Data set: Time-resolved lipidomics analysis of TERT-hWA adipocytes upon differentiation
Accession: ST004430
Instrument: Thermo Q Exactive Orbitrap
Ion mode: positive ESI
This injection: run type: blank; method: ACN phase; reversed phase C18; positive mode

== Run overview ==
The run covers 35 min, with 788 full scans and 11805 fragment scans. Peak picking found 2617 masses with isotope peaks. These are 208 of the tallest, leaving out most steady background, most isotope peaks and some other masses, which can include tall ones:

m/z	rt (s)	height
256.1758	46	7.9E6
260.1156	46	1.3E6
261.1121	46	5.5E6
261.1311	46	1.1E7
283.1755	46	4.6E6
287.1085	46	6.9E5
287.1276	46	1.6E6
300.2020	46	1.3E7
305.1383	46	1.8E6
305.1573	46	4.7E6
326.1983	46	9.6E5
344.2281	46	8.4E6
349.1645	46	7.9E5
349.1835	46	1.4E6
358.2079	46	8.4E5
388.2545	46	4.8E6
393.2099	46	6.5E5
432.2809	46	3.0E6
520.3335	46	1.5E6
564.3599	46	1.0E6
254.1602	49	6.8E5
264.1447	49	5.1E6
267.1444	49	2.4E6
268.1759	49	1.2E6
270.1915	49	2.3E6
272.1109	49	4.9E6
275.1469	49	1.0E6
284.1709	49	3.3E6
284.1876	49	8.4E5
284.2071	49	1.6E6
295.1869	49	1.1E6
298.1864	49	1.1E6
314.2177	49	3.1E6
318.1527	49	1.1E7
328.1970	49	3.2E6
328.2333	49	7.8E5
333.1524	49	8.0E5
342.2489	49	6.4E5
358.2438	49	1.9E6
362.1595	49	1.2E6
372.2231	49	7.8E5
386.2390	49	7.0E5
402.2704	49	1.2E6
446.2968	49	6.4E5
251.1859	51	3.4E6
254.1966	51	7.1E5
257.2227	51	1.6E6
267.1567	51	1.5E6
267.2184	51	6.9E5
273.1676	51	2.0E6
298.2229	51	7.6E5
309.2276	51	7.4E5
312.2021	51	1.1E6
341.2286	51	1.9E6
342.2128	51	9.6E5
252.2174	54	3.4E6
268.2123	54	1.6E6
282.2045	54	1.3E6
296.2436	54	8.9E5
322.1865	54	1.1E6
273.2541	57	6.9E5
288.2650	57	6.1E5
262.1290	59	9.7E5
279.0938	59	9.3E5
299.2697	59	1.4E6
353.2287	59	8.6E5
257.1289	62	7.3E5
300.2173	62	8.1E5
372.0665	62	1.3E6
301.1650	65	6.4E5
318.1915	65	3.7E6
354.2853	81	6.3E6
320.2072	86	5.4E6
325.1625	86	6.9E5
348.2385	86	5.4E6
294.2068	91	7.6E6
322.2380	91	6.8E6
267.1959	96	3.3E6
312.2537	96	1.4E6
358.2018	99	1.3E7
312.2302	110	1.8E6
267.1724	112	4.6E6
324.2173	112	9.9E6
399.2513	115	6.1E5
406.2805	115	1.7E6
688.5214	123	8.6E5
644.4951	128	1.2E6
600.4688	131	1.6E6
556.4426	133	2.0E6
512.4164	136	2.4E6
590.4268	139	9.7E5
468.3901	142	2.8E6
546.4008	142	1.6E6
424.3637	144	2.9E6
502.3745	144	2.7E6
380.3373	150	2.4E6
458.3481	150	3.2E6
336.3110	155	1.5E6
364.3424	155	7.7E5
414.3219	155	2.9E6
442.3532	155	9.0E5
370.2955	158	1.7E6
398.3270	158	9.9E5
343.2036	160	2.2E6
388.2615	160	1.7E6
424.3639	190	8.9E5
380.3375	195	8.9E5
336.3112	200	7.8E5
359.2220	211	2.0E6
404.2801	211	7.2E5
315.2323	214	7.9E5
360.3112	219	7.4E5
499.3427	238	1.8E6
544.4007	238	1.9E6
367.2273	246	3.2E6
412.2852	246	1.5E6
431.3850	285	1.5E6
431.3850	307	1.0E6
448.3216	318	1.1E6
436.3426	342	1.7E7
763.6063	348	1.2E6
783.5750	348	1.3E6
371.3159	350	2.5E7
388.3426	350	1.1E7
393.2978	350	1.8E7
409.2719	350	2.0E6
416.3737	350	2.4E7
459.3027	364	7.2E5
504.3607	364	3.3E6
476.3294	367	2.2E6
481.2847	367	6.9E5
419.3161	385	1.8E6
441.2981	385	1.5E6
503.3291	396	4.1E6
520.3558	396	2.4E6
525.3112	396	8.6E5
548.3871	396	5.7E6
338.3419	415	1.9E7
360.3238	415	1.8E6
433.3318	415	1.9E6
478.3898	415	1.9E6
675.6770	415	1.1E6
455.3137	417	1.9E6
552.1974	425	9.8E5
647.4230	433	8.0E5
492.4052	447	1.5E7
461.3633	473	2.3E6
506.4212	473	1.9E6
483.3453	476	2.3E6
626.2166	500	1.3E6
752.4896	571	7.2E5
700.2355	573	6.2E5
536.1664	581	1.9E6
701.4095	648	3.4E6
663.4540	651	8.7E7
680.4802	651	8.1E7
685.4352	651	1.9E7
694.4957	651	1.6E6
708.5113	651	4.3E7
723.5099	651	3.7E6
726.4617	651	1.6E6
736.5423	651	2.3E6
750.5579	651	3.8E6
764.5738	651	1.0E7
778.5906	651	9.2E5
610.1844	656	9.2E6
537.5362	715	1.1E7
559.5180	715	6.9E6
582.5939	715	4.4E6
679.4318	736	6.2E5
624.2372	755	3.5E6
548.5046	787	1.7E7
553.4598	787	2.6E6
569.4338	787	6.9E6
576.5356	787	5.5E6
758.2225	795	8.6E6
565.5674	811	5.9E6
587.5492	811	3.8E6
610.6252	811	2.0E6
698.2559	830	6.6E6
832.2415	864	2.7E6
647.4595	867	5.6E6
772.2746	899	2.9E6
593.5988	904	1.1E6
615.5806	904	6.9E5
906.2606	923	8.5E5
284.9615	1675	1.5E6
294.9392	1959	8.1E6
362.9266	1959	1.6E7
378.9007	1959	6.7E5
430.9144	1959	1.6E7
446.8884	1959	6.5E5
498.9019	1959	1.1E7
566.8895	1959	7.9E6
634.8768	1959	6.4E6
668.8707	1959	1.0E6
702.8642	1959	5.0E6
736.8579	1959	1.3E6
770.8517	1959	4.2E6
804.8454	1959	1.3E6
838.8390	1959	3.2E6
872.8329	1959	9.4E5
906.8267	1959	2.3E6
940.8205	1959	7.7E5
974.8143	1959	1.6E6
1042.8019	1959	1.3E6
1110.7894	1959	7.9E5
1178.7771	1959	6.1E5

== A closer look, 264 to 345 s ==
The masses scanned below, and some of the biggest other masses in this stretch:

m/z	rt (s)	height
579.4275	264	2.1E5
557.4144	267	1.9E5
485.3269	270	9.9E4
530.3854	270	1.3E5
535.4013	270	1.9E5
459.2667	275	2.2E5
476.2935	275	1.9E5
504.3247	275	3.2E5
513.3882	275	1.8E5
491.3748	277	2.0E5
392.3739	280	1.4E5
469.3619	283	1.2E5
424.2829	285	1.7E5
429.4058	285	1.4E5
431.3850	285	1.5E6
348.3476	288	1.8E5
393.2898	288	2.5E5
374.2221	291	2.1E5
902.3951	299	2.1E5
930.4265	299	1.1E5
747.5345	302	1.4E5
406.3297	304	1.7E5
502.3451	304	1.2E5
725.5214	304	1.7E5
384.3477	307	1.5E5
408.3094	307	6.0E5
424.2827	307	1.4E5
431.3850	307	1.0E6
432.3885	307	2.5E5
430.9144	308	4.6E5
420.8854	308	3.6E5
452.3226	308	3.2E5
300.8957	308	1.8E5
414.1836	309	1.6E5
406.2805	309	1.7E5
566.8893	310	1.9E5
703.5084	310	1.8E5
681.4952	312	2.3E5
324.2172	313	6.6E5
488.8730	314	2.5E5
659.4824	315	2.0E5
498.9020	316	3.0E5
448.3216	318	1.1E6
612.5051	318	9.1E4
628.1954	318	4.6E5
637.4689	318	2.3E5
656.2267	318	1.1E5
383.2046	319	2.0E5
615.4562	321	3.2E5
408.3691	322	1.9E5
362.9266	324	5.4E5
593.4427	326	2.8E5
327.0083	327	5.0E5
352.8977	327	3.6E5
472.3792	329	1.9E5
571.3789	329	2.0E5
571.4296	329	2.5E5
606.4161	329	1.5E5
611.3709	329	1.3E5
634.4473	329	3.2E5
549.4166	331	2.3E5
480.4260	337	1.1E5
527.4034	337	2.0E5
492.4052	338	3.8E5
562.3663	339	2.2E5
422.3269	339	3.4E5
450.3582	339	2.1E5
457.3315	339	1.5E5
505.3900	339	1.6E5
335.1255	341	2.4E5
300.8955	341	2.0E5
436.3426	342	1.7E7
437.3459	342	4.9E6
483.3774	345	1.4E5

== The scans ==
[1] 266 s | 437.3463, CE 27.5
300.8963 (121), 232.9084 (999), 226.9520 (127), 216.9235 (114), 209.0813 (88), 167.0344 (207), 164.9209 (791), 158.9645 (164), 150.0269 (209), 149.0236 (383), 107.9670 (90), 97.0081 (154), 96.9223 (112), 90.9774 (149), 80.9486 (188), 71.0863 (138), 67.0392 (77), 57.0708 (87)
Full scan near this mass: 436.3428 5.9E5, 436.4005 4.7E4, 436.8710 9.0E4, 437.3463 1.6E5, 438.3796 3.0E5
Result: Ion formula C26H46NO4+; adduct and structure open. What was isolated is the M+1 isotope of that ion.

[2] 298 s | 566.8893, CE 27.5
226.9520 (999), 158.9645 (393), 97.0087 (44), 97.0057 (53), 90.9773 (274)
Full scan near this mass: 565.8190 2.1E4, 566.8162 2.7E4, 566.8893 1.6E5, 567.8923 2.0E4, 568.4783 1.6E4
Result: Reads as salt cluster ion. (p = 0.80)

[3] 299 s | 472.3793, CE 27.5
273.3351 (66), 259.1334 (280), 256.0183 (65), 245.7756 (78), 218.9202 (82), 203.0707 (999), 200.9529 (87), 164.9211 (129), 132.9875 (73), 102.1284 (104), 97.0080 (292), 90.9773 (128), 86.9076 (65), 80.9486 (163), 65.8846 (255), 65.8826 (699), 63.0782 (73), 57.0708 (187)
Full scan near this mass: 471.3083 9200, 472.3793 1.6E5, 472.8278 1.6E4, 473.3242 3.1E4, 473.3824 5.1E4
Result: Ion formula C30H50NO3+; adduct and structure open. This scan alone may not settle the call. Much of the strong signal is not assigned to this ion.

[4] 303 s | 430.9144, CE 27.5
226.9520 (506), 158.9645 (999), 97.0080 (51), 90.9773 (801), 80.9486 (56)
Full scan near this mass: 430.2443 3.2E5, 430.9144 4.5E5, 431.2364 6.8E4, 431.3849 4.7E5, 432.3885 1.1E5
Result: Reads as salt cluster ion. (p = 0.84) The spectrum may be mixed.

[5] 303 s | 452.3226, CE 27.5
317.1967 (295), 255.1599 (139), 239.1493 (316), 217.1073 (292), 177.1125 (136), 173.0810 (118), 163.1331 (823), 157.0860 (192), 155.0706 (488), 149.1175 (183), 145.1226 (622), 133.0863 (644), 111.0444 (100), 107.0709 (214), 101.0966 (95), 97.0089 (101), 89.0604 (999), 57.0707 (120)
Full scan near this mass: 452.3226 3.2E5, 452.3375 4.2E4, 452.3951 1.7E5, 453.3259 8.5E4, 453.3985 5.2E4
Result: Likely Bis[2-(2-butoxyethoxy)ethyl] hexandioate, CCCCOCCOCCOC(=O)CCCCC(=O)OCCOCCOCCCC (C22H42O8, [M+NH4]+). (p = 0.71).
Assigned peaks: m/z 57.0707 C4H9+ (*CCCC) | m/z 89.0604 C4H9O2+ | m/z 101.0966 C6H13O+ (*CCOCCCC) | m/z 107.0709 C4H11O3+ | m/z 111.0444 C6H7O2+ | m/z 133.0863 C6H13O3+ | m/z 145.1226 C8H17O2+ (*CCOCCOCCCC) | m/z 149.1175 C7H17O3+ | m/z 155.0706 C8H11O3+ | m/z 157.0860 C8H13O3+ | m/z 163.1331 C8H19O3+ (*OCCOCCOCCCC) | m/z 173.0810 C8H13O4+ | m/z 177.1125 C8H17O4+ | m/z 217.1073 C10H17O5+ | m/z 239.1493 C10H23O6+
Chance of each structure for C22H42O8 [M+NH4]+: Bis[2-(2-butoxyethoxy)ethyl] hexandioate, CCCCOCCOCCOC(=O)CCCCC(=O)OCCOCCOCCCC 0.71 | other 0.29

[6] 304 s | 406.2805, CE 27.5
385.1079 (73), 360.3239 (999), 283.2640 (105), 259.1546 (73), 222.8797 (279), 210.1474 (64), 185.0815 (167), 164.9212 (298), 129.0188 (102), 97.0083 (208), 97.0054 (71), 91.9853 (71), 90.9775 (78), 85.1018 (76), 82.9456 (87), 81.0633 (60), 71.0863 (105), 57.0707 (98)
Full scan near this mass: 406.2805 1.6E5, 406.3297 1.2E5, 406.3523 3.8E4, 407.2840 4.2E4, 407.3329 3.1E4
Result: Tentative composition C20H40NO7+. Much of the strong signal is not assigned to this ion. The spectrum may be mixed.

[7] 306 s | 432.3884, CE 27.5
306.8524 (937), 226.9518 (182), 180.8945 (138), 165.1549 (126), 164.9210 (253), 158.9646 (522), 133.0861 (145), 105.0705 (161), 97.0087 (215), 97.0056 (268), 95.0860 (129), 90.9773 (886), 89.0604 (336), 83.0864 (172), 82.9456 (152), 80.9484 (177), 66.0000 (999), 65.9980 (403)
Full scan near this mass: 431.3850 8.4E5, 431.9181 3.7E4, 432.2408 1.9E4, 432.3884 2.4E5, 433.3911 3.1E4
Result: Fragments with one fitting formula: 133.0861 C6H13O3+, 105.0705 C8H9+, 95.0860 C7H11+, 89.0604 C4H9O2+. Often a marker: 89.0604 (polyethylene glycol unit); isomers are possible. No confident formula. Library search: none.

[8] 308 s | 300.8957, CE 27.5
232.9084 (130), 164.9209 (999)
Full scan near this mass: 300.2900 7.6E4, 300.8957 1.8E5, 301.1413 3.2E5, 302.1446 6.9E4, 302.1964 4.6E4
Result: Reads as inorganic or metal-containing ion. (p = 0.80) The spectrum may be mixed.

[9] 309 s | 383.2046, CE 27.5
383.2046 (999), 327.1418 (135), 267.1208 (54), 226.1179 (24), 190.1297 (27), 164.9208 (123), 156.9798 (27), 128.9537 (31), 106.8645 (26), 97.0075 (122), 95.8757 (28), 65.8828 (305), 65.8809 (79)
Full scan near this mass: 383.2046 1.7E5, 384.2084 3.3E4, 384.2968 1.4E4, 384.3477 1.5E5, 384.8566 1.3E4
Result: Tentative composition C18H32NaO7+.

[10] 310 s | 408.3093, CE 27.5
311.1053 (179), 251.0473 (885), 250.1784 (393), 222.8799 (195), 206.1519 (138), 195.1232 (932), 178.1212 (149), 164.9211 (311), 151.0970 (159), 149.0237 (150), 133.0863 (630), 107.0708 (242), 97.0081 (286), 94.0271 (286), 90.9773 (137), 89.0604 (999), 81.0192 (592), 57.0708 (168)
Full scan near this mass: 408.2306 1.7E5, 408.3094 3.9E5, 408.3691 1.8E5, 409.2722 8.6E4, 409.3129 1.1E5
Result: Fragments with one fitting formula: 151.0970 C6H15O4+, 133.0863 C6H13O3+, 107.0708 C4H11O3+, 89.0604 C4H9O2+. Often a marker: 133.0863 (polyethylene glycol unit), 89.0604 (polyethylene glycol unit); isomers are possible. No confident formula. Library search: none. The spectrum may be mixed.

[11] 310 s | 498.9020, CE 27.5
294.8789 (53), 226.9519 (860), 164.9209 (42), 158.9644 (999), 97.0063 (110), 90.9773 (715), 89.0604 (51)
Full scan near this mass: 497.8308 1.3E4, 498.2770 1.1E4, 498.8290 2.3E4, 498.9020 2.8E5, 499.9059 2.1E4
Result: Reads as salt cluster ion. (p = 0.96)

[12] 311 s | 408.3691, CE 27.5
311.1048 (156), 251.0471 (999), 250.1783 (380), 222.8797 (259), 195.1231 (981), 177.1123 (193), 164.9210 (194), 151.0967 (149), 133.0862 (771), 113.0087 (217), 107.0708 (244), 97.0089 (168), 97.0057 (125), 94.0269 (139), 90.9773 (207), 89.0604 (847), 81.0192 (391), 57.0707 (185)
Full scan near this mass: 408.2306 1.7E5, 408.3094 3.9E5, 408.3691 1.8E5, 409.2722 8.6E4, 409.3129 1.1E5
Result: Tentative composition C22H50NO5+. (p = 0.64) The spectrum may be mixed.
Assigned peaks: m/z 57.0707 C4H9+ | m/z 107.0708 C4H11O3+ | m/z 151.0967 C6H15O4+ | m/z 195.1231 C8H19O5+
Chance of each structure for C22H46O5 [M+NH4]+: 2-[2-[2-(2-tetradecoxyethoxy)ethoxy]ethoxy]ethanol, CCCCCCCCCCCCCCOCCOCCOCCOCCO 0.39 | CCCCCCCCCCCCC(C)OCCOCCOCCOCCO (in silico) 0.03 | other 0.58

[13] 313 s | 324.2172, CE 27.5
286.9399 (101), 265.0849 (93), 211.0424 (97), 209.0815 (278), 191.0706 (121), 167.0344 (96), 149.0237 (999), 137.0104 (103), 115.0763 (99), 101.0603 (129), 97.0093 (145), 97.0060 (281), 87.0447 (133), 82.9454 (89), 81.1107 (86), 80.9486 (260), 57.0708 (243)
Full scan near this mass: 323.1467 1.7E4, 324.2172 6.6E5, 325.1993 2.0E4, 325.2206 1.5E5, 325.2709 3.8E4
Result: Likely formula C18H26O4 ([M+NH4]+, ion C18H30NO4+). (p = 0.70).
Assigned peaks: m/z 57.0708 C4H9+ | m/z 87.0447 C4H7O2+ | m/z 101.0603 C5H9O2+ | m/z 115.0763 C6H11O2+ | m/z 149.0237 C8H5O3+ | m/z 167.0344 C8H7O4+ (loss of C10H23N) | m/z 209.0815 C11H13O4+ (loss of C7H17N)
Chance of each structure for C18H26O4 [M+NH4]+: 2-O-heptyl 1-O-propyl benzene-1,2-dicarboxylate, CCCCCCCOC(=O)c1ccccc1C(=O)OCCC 0.16 | CCCOC(=O)c1ccccc1C(=O)OC(C(C)C)C(C)C 0.06 | 4-O-heptyl 1-O-propyl benzene-1,4-dicarboxylate, CCCCCCCOC(=O)c1ccc(C(=O)OCCC)cc1 0.05 | 3-O-heptyl 1-O-propyl benzene-1,3-dicarboxylate, CCCCCCCOC(=O)c1cccc(C(=O)OCCC)c1 0.03 | other 0.70

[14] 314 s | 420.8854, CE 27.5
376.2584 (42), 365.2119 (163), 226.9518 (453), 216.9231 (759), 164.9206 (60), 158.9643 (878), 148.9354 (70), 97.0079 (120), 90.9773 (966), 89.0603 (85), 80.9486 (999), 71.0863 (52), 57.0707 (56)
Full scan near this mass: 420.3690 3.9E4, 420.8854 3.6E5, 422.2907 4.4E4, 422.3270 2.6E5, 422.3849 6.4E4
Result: Reads as inorganic or metal-containing ion. (p = 0.80)

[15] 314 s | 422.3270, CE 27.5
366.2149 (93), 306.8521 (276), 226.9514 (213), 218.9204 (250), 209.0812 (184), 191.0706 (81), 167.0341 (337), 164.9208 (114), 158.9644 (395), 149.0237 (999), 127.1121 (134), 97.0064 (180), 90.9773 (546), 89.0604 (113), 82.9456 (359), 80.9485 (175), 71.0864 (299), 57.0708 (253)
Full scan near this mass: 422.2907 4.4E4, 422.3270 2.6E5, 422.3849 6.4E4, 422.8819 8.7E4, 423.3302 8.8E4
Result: Likely formula C25H40O4 ([M+NH4]+, ion C25H44NO4+).

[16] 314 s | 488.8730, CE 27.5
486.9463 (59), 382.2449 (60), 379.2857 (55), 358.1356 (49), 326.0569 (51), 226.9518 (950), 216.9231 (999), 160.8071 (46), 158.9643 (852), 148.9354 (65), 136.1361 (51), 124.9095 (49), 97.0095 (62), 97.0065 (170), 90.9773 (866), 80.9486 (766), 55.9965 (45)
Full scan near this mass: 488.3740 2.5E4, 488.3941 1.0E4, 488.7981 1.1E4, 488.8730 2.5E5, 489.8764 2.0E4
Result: Reads as inorganic or metal-containing ion. (p = 0.80)

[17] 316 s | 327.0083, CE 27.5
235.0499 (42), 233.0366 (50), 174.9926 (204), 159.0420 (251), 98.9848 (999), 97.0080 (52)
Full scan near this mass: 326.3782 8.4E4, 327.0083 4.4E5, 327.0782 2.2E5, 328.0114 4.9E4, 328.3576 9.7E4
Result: Tentative composition C9H19Cl3O4P+.

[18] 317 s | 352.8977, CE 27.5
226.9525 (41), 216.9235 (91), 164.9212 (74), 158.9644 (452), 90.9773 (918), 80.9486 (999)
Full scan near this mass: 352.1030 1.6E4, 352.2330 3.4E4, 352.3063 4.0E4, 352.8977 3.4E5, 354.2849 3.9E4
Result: Reads as inorganic or metal-containing ion. (p = 0.80)

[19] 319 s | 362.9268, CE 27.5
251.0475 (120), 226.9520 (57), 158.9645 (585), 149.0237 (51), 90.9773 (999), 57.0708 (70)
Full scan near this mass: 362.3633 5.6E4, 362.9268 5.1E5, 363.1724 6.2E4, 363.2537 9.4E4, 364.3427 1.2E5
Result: Reads as salt cluster ion. (p = 0.94)

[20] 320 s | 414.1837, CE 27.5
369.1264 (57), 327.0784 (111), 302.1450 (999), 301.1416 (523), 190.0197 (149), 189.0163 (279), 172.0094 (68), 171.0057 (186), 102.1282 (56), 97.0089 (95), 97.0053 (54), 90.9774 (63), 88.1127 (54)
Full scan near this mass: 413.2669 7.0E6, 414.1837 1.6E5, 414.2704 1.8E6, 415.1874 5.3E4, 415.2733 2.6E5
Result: Fragments with one fitting formula: 102.1282 C6H16N+, 88.1127 C5H14N+. No confident formula. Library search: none. The spectrum may be mixed.

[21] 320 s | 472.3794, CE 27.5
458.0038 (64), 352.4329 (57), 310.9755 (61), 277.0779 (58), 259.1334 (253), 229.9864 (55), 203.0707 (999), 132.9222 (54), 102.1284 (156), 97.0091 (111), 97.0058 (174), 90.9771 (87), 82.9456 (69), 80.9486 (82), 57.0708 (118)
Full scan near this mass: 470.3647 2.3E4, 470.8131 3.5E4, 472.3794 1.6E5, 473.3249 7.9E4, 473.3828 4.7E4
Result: Tentative composition C30H50NO3+. This scan alone may not settle the call. (p = 0.78).
Assigned peaks: m/z 57.0708 C4H9+ | m/z 102.1284 C6H16N+ | m/z 203.0707 C12H11O3+ | m/z 259.1334 C16H19O3+

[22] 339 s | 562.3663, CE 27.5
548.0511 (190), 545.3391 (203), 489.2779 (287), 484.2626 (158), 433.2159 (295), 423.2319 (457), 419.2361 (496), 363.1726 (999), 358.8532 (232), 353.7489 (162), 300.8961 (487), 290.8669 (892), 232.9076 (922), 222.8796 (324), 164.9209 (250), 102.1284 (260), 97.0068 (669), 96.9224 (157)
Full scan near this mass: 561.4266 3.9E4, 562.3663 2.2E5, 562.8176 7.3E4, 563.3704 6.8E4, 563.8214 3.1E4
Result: Mass differences fit NH3 to 545.3391. Fragments with one fitting formula: 102.1284 C6H16N+. No confident formula. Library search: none.

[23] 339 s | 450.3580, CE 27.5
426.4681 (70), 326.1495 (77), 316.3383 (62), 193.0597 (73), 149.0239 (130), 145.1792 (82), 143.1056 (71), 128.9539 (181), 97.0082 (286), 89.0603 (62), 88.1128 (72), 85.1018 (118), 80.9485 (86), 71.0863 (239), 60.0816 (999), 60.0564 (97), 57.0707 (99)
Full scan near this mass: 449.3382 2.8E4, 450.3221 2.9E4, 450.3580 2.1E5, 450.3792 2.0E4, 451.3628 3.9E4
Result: Tentative composition C27H48NO4+. This scan alone may not settle the call. (p = 0.78).
Assigned peaks: m/z 57.0707 C4H9+ | m/z 60.0816 C3H10N+ | m/z 71.0863 C5H11+ | m/z 85.1018 C6H13+ | m/z 88.1128 C5H14N+ | m/z 149.0239 C8H5O3+

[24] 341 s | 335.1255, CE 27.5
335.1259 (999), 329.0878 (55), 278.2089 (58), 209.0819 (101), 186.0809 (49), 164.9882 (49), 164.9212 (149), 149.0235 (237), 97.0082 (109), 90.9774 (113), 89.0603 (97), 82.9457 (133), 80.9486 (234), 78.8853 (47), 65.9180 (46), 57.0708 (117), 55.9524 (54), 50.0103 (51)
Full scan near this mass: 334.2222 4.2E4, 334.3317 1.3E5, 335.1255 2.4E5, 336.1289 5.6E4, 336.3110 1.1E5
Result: Ion formula C19H20NaO4+; adduct and structure open. This ion alone may not settle the call.

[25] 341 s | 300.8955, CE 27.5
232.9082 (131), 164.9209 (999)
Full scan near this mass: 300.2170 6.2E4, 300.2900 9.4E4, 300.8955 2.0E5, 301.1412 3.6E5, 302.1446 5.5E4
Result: Reads as inorganic or metal-containing ion. (p = 0.80) The spectrum may be mixed.

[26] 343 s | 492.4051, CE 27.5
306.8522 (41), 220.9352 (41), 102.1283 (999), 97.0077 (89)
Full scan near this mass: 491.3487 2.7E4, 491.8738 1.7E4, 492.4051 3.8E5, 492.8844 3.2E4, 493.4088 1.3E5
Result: Tentative composition C30H54NO4+. (p = 0.82).
Assigned peaks: m/z 102.1283 C6H16N+

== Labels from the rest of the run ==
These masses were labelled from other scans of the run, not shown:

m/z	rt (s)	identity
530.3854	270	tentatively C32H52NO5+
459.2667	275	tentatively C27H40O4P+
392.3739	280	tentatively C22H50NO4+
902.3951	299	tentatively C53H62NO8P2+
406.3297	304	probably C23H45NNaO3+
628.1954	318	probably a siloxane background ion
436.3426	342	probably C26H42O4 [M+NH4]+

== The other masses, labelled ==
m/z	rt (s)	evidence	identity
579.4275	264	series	likely a PEG-type polymer or detergent, one of a series 44.026 Da apart in neutral mass
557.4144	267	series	likely a PEG-type polymer or detergent, one of a series 44.026 Da apart in neutral mass
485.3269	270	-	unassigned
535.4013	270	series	likely a PEG-type polymer or detergent, one of a series 44.026 Da apart in neutral mass
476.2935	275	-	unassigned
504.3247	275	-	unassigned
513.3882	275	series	likely a PEG-type polymer or detergent, one of a series 44.026 Da apart in neutral mass
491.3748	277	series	likely a PEG-type polymer or detergent, one of a series 44.026 Da apart in neutral mass
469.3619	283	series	likely a PEG-type polymer or detergent, one of a series 44.026 Da apart in neutral mass
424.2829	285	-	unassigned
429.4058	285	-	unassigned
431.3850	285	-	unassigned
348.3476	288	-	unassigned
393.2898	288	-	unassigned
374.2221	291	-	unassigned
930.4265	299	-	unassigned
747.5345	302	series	likely a PEG-type polymer or detergent, one of a series 44.026 Da apart in neutral mass
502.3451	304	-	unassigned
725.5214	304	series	likely a PEG-type polymer or detergent, one of a series 44.026 Da apart in neutral mass
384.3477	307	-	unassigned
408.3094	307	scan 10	unassigned
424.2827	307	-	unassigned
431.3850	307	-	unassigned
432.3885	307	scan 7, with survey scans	probably an isotope peak of 431.3850
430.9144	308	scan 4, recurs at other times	probably a salt cluster ion (perhaps background, or a peak's tail)
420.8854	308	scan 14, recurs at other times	probably an inorganic or metal-containing ion (perhaps background, or a peak's tail)
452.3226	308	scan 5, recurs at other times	likely Bis[2-(2-butoxyethoxy)ethyl] hexandioate, C22H42O8 [M+NH4]+, usually a lab contaminant (perhaps background, or a peak's tail)
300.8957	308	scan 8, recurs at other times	probably an inorganic or metal-containing ion (perhaps background, or a peak's tail)
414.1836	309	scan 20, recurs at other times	unassigned (perhaps background, or a peak's tail)
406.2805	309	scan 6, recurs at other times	tentatively C20H40NO7+ (the spectrum may be mixed) (perhaps background, or a peak's tail)
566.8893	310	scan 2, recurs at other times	probably a salt cluster ion (perhaps background, or a peak's tail)
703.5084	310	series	likely a PEG-type polymer or detergent, one of a series 44.026 Da apart in neutral mass
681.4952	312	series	likely a PEG-type polymer or detergent, one of a series 44.026 Da apart in neutral mass
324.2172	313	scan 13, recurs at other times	probably C18H26O4 [M+NH4]+ (perhaps background, or a peak's tail)
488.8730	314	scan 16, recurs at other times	probably an inorganic or metal-containing ion (perhaps background, or a peak's tail)
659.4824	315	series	likely a PEG-type polymer or detergent, one of a series 44.026 Da apart in neutral mass
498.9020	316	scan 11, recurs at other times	probably a salt cluster ion (perhaps background, or a peak's tail)
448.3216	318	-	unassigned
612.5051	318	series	likely a PEG-type polymer or detergent, one of a series 44.026 Da apart in neutral mass
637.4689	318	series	likely a PEG-type polymer or detergent, one of a series 44.026 Da apart in neutral mass
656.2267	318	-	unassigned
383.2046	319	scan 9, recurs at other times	tentatively C18H32NaO7+ (perhaps background, or a peak's tail)
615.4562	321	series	likely a PEG-type polymer or detergent, one of a series 44.026 Da apart in neutral mass
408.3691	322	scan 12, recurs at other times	tentatively C22H50NO5+ (the spectrum may be mixed) (perhaps background, or a peak's tail)
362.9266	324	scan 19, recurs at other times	probably a salt cluster ion (perhaps background, or a peak's tail)
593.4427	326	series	likely a PEG-type polymer or detergent, one of a series 44.026 Da apart in neutral mass
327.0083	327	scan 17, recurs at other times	tentatively C9H19Cl3O4P+ (perhaps background, or a peak's tail)
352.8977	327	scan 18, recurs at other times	probably an inorganic or metal-containing ion (perhaps background, or a peak's tail)
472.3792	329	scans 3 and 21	probably C30H50NO3+ (the spectrum may be mixed)
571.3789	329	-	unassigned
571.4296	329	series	likely a PEG-type polymer or detergent, one of a series 44.026 Da apart in neutral mass
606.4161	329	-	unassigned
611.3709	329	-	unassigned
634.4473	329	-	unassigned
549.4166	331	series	likely a PEG-type polymer or detergent, one of a series 44.026 Da apart in neutral mass
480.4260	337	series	likely a PEG-type polymer or detergent, one of a series 44.026 Da apart in neutral mass
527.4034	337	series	likely a PEG-type polymer or detergent, one of a series 44.026 Da apart in neutral mass
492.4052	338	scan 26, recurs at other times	tentatively C30H54NO4+ (perhaps background, or a peak's tail)
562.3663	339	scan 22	unassigned
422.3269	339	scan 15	probably C25H40O4 [M+NH4]+
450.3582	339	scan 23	tentatively C27H48NO4+
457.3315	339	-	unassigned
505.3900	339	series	likely a PEG-type polymer or detergent, one of a series 44.026 Da apart in neutral mass
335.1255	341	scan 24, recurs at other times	probably C19H20NaO4+ (perhaps background, or a peak's tail)
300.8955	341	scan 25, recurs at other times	probably an inorganic or metal-containing ion (perhaps background, or a peak's tail)
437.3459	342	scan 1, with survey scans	probably an isotope peak of 436.3426
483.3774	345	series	likely a PEG-type polymer or detergent, one of a series 44.026 Da apart in neutral mass